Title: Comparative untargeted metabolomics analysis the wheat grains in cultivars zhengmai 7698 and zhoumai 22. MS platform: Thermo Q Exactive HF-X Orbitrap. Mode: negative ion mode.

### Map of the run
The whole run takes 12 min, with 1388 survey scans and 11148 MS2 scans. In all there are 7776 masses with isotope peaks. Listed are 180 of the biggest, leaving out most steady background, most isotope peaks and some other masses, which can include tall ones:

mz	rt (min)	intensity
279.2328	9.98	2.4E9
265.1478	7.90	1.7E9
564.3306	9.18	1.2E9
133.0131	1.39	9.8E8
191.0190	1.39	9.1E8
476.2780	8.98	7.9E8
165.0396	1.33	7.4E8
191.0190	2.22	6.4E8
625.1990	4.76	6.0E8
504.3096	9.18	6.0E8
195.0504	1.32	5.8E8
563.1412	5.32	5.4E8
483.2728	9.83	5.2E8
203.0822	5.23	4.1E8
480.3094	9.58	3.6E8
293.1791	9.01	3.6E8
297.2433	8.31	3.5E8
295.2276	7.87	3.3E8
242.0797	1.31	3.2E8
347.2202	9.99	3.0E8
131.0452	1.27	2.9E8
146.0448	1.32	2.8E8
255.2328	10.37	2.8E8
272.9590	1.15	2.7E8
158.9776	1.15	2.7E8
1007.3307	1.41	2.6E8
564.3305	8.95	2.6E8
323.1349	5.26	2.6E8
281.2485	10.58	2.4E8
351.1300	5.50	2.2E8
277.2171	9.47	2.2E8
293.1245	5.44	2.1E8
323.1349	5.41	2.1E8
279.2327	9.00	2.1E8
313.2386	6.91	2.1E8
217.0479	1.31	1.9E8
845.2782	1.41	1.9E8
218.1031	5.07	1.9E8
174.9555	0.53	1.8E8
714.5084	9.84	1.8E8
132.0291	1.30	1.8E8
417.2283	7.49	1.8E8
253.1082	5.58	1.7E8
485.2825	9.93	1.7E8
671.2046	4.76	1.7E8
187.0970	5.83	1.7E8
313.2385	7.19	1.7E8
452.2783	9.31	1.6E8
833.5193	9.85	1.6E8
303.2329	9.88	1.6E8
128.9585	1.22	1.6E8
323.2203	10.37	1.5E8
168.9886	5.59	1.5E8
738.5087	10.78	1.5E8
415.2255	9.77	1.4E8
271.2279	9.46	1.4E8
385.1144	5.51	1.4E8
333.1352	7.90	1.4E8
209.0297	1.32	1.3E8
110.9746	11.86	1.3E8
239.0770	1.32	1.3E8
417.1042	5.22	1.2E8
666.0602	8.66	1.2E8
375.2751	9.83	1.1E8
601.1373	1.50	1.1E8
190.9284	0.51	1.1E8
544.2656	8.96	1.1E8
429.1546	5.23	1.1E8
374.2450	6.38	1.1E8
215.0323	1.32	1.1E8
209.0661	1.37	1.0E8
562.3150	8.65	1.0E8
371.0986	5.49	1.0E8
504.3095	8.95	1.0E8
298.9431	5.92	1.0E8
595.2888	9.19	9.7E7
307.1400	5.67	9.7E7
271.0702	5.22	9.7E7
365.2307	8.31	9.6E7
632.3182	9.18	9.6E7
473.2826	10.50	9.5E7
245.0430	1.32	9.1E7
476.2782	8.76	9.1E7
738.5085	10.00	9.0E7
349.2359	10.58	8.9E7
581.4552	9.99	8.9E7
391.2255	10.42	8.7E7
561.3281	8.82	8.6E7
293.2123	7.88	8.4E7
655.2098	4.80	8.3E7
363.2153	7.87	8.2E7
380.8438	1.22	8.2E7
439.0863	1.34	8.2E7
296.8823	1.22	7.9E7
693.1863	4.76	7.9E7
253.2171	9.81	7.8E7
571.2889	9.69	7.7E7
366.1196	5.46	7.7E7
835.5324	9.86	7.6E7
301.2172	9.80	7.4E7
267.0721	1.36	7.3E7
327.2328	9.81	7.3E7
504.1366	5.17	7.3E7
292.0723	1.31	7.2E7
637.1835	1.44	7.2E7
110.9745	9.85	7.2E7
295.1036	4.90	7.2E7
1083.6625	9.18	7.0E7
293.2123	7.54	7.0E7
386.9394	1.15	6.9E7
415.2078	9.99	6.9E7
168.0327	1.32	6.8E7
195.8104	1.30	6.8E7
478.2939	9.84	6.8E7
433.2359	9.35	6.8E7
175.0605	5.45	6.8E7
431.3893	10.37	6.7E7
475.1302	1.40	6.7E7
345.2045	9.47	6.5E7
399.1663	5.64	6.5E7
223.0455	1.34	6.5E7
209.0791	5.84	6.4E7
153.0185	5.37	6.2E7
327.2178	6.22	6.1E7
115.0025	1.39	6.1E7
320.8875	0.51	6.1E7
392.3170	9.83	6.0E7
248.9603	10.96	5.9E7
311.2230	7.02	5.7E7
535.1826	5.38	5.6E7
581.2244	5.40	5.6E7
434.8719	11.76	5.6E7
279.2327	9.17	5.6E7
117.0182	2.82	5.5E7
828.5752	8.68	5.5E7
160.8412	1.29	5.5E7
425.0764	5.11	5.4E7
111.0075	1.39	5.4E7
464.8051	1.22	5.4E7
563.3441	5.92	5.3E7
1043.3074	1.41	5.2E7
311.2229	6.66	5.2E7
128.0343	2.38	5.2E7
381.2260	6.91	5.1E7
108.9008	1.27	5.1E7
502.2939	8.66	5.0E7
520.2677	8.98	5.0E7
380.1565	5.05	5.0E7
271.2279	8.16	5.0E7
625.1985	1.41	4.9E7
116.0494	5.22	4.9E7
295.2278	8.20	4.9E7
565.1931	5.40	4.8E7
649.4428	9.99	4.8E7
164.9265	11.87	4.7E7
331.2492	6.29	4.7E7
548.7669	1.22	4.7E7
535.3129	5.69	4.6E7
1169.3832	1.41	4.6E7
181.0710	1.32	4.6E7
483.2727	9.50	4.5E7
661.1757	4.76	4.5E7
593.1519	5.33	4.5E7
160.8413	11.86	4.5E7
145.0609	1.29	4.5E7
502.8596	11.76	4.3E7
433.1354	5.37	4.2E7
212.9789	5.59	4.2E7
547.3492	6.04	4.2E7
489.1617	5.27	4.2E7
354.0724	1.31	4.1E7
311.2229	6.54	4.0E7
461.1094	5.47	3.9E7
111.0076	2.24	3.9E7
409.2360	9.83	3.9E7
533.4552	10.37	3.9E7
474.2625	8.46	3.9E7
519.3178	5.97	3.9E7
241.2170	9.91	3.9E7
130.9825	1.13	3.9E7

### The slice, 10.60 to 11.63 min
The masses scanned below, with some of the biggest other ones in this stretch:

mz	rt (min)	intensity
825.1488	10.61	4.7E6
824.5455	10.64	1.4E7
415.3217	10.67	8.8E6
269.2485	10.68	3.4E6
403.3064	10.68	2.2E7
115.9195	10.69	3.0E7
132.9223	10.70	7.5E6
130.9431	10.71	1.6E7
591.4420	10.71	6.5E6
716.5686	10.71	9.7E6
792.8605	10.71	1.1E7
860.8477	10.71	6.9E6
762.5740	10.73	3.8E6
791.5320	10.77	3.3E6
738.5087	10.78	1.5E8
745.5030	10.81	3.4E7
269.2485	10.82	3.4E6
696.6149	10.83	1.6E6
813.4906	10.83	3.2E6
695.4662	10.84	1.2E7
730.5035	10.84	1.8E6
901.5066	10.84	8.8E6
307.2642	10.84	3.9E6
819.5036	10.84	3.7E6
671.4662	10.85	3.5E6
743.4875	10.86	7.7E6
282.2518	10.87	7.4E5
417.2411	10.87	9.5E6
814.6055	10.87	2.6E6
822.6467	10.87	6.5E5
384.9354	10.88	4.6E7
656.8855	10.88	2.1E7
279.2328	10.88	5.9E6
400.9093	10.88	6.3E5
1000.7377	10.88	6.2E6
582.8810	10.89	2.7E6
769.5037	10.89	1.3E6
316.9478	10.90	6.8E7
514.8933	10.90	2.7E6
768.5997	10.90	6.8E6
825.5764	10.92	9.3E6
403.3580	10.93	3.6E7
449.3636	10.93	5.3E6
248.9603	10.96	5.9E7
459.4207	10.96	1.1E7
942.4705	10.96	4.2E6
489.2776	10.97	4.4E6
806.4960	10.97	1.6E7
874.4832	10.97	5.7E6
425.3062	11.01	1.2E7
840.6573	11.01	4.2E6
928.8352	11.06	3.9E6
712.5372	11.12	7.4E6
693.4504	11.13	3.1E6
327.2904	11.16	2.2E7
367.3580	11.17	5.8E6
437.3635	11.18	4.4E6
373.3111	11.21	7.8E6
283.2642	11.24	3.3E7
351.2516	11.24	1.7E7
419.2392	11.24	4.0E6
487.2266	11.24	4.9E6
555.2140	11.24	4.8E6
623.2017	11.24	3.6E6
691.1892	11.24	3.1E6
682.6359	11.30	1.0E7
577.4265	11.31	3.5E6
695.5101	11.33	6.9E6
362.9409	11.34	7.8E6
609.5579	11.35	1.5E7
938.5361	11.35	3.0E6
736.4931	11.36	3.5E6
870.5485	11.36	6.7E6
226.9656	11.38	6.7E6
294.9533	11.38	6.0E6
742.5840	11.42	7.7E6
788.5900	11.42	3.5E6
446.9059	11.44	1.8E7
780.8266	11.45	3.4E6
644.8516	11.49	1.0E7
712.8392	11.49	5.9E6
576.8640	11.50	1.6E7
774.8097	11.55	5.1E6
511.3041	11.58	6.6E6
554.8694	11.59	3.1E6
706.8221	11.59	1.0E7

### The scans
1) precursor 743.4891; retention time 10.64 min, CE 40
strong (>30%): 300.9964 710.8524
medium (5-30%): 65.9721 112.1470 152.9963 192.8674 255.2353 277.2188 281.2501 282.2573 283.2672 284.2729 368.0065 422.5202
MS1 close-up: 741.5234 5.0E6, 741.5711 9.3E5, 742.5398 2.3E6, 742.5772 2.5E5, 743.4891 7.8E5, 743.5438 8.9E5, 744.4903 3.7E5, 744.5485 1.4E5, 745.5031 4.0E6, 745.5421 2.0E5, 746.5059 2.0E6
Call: Composition C40H72O10P-; not identified further. This scan alone may not settle the call. The spectrum may be mixed.

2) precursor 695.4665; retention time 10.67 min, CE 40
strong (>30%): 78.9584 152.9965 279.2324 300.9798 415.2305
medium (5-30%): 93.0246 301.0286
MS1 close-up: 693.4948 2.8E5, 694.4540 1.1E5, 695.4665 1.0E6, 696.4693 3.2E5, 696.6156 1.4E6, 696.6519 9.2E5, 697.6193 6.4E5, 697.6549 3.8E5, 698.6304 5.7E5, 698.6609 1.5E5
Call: Composition C39H68O8P-; not identified further.

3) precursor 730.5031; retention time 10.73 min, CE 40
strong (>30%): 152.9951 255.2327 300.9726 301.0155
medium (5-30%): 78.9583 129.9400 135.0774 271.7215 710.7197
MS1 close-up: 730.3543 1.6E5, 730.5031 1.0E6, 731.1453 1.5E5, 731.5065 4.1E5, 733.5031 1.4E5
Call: Assigned product ions: 152.9951 C3H6O5P-, 78.9583 O3P-. Best ion formula, uncertain: C39H73NO9P-.

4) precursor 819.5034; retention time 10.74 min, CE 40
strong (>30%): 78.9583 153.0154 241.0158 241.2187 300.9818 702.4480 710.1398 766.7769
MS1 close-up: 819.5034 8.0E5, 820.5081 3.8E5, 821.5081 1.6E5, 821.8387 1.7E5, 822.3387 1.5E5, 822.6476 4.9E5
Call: Best ion formula, uncertain: C42H76O13P-.

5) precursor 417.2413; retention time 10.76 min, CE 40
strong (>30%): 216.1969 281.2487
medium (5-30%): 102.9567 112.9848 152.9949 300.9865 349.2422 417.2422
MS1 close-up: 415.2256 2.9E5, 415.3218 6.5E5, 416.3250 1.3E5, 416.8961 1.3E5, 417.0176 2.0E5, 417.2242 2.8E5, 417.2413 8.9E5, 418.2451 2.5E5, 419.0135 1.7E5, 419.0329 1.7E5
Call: Best ion formula, uncertain: C21H38O6P-. This scan alone may not settle the call.

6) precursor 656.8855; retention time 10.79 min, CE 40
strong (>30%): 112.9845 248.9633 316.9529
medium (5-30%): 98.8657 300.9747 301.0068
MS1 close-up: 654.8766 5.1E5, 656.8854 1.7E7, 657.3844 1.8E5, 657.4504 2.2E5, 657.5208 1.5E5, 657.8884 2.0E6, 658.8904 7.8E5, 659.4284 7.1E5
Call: Reads as inorganic or metal-containing ion.

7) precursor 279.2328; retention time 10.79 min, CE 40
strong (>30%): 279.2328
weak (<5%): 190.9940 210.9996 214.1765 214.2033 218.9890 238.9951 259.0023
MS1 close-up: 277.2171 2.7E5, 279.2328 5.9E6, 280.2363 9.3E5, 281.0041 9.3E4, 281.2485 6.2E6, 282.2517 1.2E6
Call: Composition C18H31O2-; not identified further. Possibly formed in the source.

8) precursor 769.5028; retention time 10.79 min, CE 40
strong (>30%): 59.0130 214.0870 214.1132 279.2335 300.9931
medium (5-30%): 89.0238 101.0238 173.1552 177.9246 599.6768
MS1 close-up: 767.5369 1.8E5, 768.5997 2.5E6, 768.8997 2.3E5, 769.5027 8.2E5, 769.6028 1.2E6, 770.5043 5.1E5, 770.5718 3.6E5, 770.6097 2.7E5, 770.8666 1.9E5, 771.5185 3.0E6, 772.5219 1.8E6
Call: Best ion formula, uncertain: C42H74O10P-. The spectrum may be mixed.

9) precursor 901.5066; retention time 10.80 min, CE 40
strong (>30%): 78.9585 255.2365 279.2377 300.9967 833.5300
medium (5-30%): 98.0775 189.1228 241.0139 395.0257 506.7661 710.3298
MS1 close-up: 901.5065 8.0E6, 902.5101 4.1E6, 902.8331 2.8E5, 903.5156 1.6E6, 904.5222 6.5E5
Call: Best ion formula, uncertain: C44H79NaO15P-. Another ion of the same compound would help confirm this.

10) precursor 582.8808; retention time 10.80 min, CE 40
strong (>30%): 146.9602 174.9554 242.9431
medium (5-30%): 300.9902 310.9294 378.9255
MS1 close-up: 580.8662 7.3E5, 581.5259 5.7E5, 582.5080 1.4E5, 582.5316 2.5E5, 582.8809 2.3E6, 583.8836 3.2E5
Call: Reads as inorganic or metal-containing ion.

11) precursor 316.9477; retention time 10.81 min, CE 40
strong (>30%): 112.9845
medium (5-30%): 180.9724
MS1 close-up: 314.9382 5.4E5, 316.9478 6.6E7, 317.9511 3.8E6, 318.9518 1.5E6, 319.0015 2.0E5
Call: Probably not a sample metabolite as such: salt cluster ion, C5HO6F6Na2-.

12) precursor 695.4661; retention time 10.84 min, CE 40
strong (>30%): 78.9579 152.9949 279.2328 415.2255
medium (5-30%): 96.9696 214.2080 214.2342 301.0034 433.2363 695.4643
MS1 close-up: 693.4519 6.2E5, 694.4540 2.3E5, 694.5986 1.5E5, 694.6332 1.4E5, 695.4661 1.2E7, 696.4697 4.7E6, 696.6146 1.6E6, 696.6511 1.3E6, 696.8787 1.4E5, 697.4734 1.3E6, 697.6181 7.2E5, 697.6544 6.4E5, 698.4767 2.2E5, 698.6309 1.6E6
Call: Assigned ions: 152.9949 C3H6O5P-, 96.9696 H2O4P-, 78.9579 O3P-. Lipid: PA 18:2_18:2 (C39H69O8P, [M-H]-). Chain lengths come from the fragments; sn-positions and double-bond positions are open.

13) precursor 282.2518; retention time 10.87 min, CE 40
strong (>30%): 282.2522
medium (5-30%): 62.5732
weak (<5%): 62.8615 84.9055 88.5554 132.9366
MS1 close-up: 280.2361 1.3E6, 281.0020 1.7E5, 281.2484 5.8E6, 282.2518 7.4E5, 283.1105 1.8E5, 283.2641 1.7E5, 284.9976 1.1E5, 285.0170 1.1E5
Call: Best ion formula, uncertain: C18H33O2-. What was isolated is the M+1 isotope of that ion.

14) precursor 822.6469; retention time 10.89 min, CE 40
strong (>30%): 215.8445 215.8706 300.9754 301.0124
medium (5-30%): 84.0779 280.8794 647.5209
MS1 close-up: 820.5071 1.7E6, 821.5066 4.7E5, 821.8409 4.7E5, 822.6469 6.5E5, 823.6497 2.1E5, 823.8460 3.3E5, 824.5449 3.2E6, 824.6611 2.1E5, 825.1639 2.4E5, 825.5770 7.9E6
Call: Best ion formula, uncertain: C48H88NO9-. Another ion of the same compound would help confirm this. Much of the strong signal is not assigned to this ion.

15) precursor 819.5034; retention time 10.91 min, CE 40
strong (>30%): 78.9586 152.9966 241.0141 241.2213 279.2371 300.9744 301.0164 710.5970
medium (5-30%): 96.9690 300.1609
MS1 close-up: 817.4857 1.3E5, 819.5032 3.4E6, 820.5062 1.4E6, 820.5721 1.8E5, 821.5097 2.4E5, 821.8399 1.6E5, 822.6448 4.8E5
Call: Best ion formula, uncertain: C42H76O13P-. This scan alone may not settle the call.

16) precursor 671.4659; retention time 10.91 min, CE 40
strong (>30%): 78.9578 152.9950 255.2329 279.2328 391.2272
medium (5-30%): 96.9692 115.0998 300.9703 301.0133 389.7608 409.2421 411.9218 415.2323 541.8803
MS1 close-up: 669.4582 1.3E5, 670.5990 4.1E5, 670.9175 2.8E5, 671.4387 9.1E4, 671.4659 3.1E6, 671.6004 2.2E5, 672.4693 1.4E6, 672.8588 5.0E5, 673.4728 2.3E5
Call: [M-H]- of PA 16:0_18:2, C37H69O8P (rule-based lipid annotation). Double-bond positions are not determined.

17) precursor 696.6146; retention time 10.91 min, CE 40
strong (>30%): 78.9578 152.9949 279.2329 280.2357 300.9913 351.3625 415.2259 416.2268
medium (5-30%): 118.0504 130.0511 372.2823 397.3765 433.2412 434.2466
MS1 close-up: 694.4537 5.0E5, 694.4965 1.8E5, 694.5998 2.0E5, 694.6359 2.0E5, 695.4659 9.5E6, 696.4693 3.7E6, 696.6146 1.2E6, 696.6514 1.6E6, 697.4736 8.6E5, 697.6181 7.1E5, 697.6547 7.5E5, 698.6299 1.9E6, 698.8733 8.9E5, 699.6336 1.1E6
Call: No annotation. The spectrum may be mixed.

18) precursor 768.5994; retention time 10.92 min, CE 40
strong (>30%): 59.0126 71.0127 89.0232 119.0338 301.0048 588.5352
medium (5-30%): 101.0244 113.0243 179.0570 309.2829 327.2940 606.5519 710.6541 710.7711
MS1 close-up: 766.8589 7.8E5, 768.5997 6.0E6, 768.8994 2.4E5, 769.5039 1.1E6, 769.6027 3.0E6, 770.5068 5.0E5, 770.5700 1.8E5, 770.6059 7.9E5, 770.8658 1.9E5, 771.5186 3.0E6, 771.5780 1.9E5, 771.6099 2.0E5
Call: Peaks explained: 89.0232 C3H5O3-, 59.0126 C2H3O2-. Likely the lipid HexCer 38:2;O3 (C44H83NO9, [M-H]-).

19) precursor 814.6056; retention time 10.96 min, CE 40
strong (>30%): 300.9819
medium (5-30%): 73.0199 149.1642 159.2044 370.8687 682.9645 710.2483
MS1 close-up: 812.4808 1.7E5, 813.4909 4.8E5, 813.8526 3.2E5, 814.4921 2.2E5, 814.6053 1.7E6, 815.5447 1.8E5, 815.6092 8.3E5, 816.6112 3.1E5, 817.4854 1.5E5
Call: Comes out with scan 18, and the two masses fit one molecule, C44H83NO9, as [M-H]- there and [M+HCOO]- here. That would make the ion C45H84NO11-.

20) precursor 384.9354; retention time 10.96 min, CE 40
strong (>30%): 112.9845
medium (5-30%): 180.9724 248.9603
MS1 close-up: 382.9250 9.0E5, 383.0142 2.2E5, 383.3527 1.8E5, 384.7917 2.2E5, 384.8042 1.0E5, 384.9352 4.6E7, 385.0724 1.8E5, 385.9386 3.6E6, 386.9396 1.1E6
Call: Probably not a sample metabolite as such: salt cluster ion, C6O6F9Na2-.

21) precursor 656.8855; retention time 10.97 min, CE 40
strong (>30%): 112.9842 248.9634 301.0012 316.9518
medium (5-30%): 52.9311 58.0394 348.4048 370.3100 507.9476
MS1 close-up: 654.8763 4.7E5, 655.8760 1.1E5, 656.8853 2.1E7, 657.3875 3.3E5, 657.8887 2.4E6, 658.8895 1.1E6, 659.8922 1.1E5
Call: Reads as inorganic or metal-containing ion. This scan alone may not settle the call.

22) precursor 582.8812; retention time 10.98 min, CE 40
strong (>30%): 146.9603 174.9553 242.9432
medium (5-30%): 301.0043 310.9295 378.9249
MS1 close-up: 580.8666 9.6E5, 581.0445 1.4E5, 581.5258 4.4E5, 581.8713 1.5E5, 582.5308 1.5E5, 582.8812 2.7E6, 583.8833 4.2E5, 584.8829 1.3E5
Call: Reads as inorganic or metal-containing ion.

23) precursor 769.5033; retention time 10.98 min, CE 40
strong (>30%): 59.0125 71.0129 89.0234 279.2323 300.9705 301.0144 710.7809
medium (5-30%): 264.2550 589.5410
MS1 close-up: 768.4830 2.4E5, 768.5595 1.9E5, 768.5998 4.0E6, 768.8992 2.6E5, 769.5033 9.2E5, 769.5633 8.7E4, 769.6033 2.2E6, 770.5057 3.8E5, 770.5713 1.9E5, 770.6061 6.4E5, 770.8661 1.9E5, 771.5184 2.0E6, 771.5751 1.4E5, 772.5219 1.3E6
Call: Best ion formula, uncertain: C42H74O10P-. The spectrum may be mixed.

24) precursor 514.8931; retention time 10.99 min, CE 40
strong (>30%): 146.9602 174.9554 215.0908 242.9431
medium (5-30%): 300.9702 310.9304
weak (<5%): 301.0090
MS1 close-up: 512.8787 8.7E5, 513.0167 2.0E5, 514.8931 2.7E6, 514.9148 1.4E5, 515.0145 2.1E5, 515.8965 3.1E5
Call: Reads as inorganic or metal-containing ion.

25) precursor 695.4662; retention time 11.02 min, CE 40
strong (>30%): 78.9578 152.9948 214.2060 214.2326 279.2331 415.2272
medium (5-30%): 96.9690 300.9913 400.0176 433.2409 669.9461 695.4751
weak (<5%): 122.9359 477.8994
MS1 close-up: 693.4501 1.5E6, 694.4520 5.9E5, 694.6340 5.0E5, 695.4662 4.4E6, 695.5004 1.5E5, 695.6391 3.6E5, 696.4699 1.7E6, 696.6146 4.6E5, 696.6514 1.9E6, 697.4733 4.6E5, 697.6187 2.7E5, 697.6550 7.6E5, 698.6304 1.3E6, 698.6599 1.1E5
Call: Composition C39H68O8P-; not identified further. This scan alone may not settle the call.

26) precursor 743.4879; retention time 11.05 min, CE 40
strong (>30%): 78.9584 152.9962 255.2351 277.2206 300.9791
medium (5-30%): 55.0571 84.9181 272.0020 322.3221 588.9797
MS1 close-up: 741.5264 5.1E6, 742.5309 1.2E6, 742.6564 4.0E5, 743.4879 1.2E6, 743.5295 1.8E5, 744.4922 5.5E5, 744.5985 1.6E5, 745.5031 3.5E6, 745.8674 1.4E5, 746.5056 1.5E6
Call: Composition C40H72O10P-; not identified further. This scan alone may not settle the call. Much of the strong signal is not assigned to this ion.

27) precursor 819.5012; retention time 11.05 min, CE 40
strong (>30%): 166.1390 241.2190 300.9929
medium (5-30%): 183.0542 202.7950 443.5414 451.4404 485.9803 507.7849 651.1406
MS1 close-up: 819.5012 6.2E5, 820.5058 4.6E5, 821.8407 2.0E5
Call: Best ion formula, uncertain: C42H76O13P-. This scan alone may not settle the call. Much of the strong signal is not assigned to this ion.

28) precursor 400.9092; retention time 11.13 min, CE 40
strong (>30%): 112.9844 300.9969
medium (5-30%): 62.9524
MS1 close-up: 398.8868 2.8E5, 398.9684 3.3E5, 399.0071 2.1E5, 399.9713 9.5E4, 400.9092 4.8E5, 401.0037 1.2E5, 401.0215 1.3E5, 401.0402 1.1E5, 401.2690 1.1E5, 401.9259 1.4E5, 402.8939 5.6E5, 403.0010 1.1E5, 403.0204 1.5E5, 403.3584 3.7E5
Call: Reads as inorganic or metal-containing ion. This scan alone may not settle the call.

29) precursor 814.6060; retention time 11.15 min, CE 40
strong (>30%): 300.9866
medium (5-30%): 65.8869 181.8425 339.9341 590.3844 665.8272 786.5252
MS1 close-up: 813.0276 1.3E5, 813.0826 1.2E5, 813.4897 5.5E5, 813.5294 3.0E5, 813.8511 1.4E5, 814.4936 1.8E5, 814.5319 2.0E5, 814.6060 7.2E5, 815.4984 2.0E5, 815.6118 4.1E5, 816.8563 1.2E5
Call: This mass peaks at the same time as that of scan 18, and together they fit one molecule, C44H83NO9, as [M-H]- there and [M+HCOO]- here. That would make the ion C45H84NO11-.

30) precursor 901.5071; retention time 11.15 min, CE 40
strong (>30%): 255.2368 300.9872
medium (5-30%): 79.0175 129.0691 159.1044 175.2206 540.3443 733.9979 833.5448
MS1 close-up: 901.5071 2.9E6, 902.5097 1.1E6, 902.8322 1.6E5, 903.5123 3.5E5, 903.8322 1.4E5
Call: Best ion formula, uncertain: C46H78O15P-. Another ion of the same compound would help confirm this. Much of the strong signal is not assigned to this ion.

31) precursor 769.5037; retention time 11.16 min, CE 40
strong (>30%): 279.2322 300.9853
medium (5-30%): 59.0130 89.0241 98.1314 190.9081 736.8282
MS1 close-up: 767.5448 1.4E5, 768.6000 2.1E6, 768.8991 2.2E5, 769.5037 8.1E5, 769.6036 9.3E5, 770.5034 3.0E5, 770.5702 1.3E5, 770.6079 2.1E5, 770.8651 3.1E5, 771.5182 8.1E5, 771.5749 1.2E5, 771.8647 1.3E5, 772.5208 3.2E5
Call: Best ion formula, uncertain: C42H74O10P-. The spectrum may be mixed.

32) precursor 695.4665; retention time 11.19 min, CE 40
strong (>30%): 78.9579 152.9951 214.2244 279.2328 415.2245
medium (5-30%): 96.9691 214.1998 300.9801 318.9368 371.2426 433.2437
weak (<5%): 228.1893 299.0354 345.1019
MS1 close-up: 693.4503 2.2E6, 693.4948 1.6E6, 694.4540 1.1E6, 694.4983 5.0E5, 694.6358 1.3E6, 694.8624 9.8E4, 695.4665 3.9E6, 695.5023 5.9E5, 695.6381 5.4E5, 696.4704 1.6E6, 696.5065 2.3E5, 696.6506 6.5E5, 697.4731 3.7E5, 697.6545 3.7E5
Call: Assigned product ions: 152.9951 C3H6O5P-, 96.9691 H2O4P-, 78.9579 O3P-. The fragments point to phosphatidic acid: PA 18:2_18:2, C39H69O8P, [M-H]-.

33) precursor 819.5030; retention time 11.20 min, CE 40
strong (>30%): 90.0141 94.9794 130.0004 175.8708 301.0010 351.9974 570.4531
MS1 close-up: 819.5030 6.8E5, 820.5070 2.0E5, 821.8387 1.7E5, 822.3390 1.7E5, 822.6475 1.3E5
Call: Composition C42H76O13P-; not identified further. This scan alone may not settle the call.

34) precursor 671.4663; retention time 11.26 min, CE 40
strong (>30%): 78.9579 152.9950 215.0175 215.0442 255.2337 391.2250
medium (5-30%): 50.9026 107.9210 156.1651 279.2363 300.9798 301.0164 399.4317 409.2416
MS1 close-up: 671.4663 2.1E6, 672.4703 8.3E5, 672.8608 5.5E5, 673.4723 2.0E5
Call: Composition C37H68O8P-; not identified further.

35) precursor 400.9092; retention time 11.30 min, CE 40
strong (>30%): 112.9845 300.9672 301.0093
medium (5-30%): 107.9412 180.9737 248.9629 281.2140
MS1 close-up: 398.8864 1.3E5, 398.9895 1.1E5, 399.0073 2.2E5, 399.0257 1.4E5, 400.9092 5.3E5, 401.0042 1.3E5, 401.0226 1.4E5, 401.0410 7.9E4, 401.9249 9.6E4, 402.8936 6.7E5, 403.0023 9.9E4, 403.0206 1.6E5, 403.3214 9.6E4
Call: Reads as inorganic or metal-containing ion.

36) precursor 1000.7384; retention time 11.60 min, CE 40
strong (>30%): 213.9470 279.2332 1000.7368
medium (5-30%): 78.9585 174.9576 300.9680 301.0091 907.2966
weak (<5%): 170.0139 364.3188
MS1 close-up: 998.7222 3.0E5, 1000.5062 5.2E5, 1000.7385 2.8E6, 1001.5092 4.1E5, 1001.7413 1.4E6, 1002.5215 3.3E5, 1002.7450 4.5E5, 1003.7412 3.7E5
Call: Best ion formula, uncertain: C59H103NO9P-.

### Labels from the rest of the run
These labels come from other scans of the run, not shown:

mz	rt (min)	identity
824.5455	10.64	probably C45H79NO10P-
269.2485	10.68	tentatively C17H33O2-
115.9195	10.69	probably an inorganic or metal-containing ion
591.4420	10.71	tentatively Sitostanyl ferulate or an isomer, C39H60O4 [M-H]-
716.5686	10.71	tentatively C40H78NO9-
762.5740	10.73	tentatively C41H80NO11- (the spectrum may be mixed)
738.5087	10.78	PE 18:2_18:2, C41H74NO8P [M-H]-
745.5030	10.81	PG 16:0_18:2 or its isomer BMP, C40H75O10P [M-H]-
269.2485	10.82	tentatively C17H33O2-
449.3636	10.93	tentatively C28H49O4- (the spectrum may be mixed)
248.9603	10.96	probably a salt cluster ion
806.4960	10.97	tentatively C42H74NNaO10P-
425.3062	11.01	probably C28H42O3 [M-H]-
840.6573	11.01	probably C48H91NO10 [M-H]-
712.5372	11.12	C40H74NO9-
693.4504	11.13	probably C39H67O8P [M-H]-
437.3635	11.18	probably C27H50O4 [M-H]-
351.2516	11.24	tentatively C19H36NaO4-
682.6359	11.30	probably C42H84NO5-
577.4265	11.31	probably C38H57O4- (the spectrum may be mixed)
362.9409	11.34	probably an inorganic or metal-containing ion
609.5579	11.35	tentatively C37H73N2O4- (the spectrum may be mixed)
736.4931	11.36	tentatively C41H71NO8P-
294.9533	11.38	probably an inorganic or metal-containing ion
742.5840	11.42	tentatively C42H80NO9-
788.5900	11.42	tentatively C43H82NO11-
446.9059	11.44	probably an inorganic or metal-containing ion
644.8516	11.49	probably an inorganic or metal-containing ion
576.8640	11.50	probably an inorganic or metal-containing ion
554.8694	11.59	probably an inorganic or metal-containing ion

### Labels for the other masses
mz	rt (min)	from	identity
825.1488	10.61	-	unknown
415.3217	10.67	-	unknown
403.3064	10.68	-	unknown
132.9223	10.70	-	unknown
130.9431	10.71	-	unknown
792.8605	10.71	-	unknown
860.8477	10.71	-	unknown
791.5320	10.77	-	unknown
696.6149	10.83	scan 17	unknown
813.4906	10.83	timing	probably [M-H+HCOONa]- of the molecule that gives 745.5030 (PG 16:0_18:2 or its isomer BMP)
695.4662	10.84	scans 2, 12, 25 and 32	PA 18:2_18:2, C39H69O8P [M-H]-
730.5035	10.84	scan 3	tentatively C39H73NO9P-
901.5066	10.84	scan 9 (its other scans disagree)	tentatively C44H79NaO15P-
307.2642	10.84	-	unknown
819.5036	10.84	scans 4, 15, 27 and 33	tentatively C42H76O13P-
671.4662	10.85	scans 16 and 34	PA 16:0_18:2, C37H69O8P [M-H]-
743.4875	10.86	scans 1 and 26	probably C40H72O10P- (the spectrum may be mixed)
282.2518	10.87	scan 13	perhaps an isotope peak of C18H33O2-
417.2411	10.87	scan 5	tentatively C21H38O6P-
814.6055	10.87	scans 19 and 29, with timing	probably [M+HCOO]- of the molecule that gives 768.5997 (likely HexCer 38:2;O3)
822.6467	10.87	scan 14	tentatively C48H88NO9- (the spectrum may be mixed)
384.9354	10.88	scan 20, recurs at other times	probably a salt cluster ion (perhaps background, or a peak's tail)
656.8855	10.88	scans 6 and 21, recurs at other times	probably an inorganic or metal-containing ion (perhaps background, or a peak's tail)
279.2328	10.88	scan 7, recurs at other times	probably C18H31O2- (perhaps background, or a peak's tail)
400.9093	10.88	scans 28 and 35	probably an inorganic or metal-containing ion
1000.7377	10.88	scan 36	tentatively C59H103NO9P-
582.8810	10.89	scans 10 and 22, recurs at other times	probably an inorganic or metal-containing ion (perhaps background, or a peak's tail)
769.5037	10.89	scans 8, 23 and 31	tentatively C42H74O10P- (the spectrum may be mixed)
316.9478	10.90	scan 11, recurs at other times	probably a salt cluster ion (perhaps background, or a peak's tail)
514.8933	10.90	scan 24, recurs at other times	probably an inorganic or metal-containing ion (perhaps background, or a peak's tail)
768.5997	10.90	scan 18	likely HexCer 38:2;O3, C44H83NO9 [M-H]-
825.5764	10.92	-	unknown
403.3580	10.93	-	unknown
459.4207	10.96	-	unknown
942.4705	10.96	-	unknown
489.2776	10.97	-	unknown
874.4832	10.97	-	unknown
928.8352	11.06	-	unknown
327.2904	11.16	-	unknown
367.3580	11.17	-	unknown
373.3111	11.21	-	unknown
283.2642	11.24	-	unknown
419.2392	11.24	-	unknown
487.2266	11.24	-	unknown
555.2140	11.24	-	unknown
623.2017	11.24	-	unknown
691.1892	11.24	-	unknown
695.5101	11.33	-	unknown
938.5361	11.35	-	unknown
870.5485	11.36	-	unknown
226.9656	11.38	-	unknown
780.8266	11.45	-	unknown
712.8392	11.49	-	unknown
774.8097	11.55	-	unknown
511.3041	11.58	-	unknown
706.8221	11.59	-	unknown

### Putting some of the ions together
- At 10.81 min, 2 masses probably come from one molecule, PG 16:0_18:2 or its isomer BMP (C40H75O10P): 745.5030 [M-H]- and 813.4906 [M-H+HCOONa]-.
- At 10.90 min, 2 masses probably come from one molecule, likely HexCer 38:2;O3 (C44H83NO9): 768.5997 [M-H]- and 814.6055 [M+HCOO]-.